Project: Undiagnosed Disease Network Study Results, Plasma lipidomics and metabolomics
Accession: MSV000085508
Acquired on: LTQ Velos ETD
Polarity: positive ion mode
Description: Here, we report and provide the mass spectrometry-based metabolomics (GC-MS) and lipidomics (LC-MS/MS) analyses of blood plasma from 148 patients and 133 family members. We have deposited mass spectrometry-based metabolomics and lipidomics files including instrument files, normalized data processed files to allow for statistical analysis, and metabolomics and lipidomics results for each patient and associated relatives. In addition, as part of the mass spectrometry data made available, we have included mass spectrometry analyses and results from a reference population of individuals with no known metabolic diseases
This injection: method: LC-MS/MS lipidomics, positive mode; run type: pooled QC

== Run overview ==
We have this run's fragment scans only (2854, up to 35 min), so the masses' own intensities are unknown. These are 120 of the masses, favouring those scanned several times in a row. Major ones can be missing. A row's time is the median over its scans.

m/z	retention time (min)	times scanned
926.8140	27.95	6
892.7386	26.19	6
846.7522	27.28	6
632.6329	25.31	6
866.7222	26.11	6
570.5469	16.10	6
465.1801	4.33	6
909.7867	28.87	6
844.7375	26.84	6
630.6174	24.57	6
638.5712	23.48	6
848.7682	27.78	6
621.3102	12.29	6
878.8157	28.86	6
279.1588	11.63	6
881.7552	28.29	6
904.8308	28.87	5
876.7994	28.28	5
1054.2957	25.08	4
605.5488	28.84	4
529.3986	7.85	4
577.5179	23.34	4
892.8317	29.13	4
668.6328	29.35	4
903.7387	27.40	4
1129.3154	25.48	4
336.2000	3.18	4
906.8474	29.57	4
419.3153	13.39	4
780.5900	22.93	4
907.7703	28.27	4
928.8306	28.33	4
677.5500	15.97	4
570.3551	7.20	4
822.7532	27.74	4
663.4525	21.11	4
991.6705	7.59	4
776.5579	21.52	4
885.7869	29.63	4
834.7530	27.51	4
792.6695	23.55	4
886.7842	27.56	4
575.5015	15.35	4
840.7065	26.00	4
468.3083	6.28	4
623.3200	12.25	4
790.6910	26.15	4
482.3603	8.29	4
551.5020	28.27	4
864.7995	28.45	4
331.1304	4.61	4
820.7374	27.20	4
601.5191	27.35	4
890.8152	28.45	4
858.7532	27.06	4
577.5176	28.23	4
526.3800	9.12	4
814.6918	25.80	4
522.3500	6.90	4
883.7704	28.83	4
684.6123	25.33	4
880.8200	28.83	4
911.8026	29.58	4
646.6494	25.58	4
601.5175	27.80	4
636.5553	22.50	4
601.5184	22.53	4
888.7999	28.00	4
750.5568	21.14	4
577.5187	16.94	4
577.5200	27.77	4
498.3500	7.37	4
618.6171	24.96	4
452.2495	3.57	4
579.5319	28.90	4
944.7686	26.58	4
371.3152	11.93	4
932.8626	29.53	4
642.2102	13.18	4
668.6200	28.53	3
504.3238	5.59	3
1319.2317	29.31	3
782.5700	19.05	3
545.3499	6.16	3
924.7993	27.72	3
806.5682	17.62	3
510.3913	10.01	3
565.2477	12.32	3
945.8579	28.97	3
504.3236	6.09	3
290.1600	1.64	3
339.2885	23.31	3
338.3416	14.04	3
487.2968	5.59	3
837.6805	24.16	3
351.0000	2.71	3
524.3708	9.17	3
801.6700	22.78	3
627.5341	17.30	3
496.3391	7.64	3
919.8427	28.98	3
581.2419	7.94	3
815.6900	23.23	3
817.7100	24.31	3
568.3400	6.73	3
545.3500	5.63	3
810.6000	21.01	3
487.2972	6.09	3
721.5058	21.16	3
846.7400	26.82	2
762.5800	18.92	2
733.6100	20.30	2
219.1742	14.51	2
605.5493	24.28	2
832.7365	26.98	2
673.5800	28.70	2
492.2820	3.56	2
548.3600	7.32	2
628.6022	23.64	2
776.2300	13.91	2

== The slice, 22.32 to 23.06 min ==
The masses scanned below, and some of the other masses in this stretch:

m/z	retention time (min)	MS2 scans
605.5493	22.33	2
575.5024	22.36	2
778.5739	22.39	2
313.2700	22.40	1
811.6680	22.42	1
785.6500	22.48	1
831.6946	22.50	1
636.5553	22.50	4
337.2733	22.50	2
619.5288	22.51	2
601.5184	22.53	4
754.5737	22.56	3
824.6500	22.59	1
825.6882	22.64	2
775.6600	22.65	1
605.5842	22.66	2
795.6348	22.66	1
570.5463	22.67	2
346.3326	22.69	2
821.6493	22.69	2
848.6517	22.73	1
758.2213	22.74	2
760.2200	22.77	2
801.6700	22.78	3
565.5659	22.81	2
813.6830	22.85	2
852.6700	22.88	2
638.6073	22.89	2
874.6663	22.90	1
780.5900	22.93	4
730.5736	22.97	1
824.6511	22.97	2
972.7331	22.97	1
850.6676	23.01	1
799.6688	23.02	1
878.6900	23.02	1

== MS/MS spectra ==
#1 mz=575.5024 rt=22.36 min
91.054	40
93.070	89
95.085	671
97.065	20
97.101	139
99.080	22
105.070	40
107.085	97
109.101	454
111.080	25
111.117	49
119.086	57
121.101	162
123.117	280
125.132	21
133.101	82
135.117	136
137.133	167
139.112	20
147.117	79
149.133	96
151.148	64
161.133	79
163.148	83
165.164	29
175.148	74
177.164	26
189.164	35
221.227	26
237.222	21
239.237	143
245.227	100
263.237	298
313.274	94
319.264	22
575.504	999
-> Composition C37H67O4+; not identified further. Estimated probability 0.99. Class: Glycerolipids.
Fragment ions: m/z 91.054 C7H7+; m/z 93.070 C7H9+; m/z 95.085 C7H11+; m/z 97.101 C7H13+; m/z 105.070 C8H9+; m/z 107.085 C8H11+; m/z 109.101 C8H13+; m/z 111.117 C8H15+; m/z 119.086 C9H11+; m/z 121.101 C9H13+; m/z 123.117 C9H15+; m/z 133.101 C10H13+; m/z 135.117 C10H15+; m/z 137.133 C10H17+; m/z 147.117 C11H15+; m/z 149.133 C11H17+; m/z 151.148 C11H19+; m/z 161.133 C12H17+; m/z 163.148 C12H19+; m/z 165.164 C12H21+; m/z 175.148 C13H19+; m/z 189.164 C14H21+; m/z 239.237 C16H31O+; m/z 245.227 C18H29+; m/z 263.237 C18H31O+; m/z 313.274 C19H37O3+; m/z 575.504 precursor

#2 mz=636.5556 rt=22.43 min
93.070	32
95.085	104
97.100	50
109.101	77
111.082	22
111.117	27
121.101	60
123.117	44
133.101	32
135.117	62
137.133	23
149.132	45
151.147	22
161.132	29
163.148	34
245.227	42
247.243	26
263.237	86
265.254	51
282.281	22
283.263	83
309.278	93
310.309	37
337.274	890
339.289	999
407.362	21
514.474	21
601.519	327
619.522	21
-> Fragments are those of a diacylglycerol. Mass fits DG 18:1_18:2, C39H70O5, as [M+NH4]+.
Fragment ions: m/z 95.085 C7H11+; m/z 97.100 C7H13+; m/z 109.101 C8H13+; m/z 121.101 C9H13+; m/z 123.117 C9H15+; m/z 135.117 C10H15+; m/z 149.132 C11H17+; m/z 245.227 C18H29+; m/z 263.237 C18H31O+; m/z 283.263 C18H35O2+; m/z 309.278 C20H37O2+; m/z 337.274 C21H37O3+; m/z 339.289 C21H39O3+; m/z 601.519 C39H69O4+ (H2O + NH3 lost)

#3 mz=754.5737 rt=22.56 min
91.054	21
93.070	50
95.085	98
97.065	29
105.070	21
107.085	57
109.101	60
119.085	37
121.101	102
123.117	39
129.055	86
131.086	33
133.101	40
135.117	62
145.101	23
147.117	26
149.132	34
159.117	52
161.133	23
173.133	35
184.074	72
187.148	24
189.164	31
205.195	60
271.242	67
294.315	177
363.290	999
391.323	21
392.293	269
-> Composition C43H81NO7P+; not identified further. Estimated probability 1.00. Class: Glycerophospholipids.
Fragment ions: m/z 93.070 C7H9+; m/z 95.085 C7H11+; m/z 107.085 C8H11+; m/z 109.101 C8H13+; m/z 121.101 C9H13+; m/z 129.055 C6H9O3+; m/z 133.101 C10H13+; m/z 135.117 C10H15+; m/z 159.117 C12H15+; m/z 184.074 C5H15NO4P+; m/z 205.195 C15H25+; m/z 271.242 C20H31+; m/z 294.315 C20H40N+; m/z 363.290 C23H39O3+; m/z 392.293 C20H43NO4P+

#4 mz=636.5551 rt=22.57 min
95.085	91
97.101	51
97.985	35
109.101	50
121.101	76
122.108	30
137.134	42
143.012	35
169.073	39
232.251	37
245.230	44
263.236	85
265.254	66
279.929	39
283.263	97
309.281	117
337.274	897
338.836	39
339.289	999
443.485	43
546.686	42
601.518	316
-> [M+NH4]+ of DG 18:1_18:2, C39H70O5 (rule-based lipid annotation). Chain lengths come from the fragments; sn-positions and double-bond positions are open.
Fragment ions: m/z 95.085 C7H11+; m/z 97.101 C7H13+; m/z 109.101 C8H13+; m/z 121.101 C9H13+; m/z 263.236 C18H31O+; m/z 283.263 C18H35O2+; m/z 337.274 C21H37O3+; m/z 339.289 C21H39O3+; m/z 601.518 C39H69O4+ (H2O + NH3 lost)

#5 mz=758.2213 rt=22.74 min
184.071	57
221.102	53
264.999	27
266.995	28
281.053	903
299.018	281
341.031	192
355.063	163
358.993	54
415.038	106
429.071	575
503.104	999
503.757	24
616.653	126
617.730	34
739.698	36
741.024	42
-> Reads as siloxane background ion. A better scan would help confirm this. Estimated probability 0.93.

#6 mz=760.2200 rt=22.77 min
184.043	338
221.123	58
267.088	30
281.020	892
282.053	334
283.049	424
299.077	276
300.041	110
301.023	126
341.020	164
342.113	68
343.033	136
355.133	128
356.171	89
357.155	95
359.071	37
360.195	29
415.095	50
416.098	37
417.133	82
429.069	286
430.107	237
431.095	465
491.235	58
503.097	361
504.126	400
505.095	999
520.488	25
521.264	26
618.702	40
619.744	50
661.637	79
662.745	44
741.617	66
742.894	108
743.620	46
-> Reads as siloxane background ion. A better scan would help confirm this. Estimated probability 0.93.

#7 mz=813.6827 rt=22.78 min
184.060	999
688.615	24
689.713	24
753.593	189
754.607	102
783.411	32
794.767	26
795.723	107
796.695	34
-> Ion formula probably C47H94N2O6P+. A better scan would help confirm this.

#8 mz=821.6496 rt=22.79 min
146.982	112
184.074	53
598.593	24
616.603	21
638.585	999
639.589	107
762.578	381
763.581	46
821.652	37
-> C46H91N2NaO6P+; most likely C46H91N2O6P as [M+Na]+. No structure assigned. Estimated probability 0.99. Class: Sphingolipids.
Fragment ions: m/z 146.982 C2H5NaO4P+; m/z 762.578 C43H82NNaO6P+ (C3H9N lost); m/z 821.652 precursor

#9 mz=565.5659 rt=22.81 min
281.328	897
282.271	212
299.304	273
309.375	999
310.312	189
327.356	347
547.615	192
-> Composition C36H73N2O2+; not identified further. A better scan would help confirm this. Much of the strong signal is not assigned to this ion.

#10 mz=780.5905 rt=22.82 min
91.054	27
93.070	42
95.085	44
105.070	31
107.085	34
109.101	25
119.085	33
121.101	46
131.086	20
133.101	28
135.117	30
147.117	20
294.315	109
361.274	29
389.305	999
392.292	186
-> Composition C45H83NO7P+; not identified further. Estimated probability 1.00. Class: Glycerophospholipids.
Fragment ions: m/z 93.070 C7H9+; m/z 95.085 C7H11+; m/z 121.101 C9H13+; m/z 294.315 C20H40N+; m/z 389.305 C25H41O3+; m/z 392.292 C20H43NO4P+

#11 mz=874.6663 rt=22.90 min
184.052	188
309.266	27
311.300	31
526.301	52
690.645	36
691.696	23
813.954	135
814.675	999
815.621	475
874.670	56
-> Ion formula probably C52H93NO7P+. A better scan would help confirm this.

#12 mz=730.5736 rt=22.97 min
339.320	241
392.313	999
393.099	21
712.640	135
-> Composition C41H81NO7P+; not identified further. A better scan would help confirm this.

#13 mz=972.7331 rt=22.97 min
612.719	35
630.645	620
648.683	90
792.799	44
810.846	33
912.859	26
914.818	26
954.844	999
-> Ion formula probably C54H102NO13+. A better scan would help confirm this. Much of the strong signal is not assigned to this ion.

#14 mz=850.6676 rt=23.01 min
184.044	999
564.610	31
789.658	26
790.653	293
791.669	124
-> Tentatively the lipid PC 42:3 (C50H94NO8P, [M+H-H2O]+). A better scan would help confirm this. Estimated probability 0.67.
Fragment ions: m/z 791.669 C49H92O5P+ (CHNO2 lost)

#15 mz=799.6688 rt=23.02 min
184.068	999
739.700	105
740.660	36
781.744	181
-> Ion formula probably C46H92N2O6P+.

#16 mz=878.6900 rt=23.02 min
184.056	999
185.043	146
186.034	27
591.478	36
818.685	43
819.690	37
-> Ion formula probably C52H95NO7P+. What was isolated is the M+2 isotope of that ion.

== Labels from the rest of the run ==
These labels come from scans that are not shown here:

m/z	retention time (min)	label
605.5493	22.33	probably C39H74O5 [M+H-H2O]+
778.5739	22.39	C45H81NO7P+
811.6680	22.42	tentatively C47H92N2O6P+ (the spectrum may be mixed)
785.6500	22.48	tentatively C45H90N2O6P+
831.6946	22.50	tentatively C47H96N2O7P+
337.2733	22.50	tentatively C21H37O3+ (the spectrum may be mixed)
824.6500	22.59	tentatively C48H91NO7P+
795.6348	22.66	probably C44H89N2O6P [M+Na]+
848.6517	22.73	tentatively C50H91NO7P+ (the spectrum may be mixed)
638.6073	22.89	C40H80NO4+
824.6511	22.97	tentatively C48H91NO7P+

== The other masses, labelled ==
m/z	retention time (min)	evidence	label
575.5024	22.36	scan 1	C37H67O4+
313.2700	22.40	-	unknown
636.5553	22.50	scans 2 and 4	DG 18:1_18:2, C39H70O5 [M+NH4]+
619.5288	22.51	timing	probably [M+H]+ of the molecule that gives 636.5553 (DG 18:1_18:2)
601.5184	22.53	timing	probably [M+H-H2O]+ of the molecule that gives 636.5553 (DG 18:1_18:2)
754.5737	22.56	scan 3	C43H81NO7P+
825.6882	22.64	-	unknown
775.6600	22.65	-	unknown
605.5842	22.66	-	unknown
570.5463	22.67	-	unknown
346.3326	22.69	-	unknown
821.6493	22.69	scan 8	probably C46H91N2O6P [M+Na]+
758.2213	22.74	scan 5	probably a siloxane background ion
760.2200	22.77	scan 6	probably a siloxane background ion
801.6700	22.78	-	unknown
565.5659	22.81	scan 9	probably C36H73N2O2+ (the spectrum may be mixed)
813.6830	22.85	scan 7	tentatively C47H94N2O6P+
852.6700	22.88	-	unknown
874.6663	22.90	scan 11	tentatively C52H93NO7P+
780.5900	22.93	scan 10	C45H83NO7P+
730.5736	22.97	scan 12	probably C41H81NO7P+
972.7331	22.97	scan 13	tentatively C54H102NO13+ (the spectrum may be mixed)
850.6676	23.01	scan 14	tentatively PC 42:3, C50H94NO8P [M+H-H2O]+
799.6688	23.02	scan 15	tentatively C46H92N2O6P+
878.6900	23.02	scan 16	perhaps an isotope peak of C52H95NO7P+

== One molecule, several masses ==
- At 22.50 min, 3 masses probably come from one molecule, DG 18:1_18:2 (C39H70O5): 636.5553 [M+NH4]+, 619.5288 [M+H]+ and 601.5184 [M+H-H2O]+.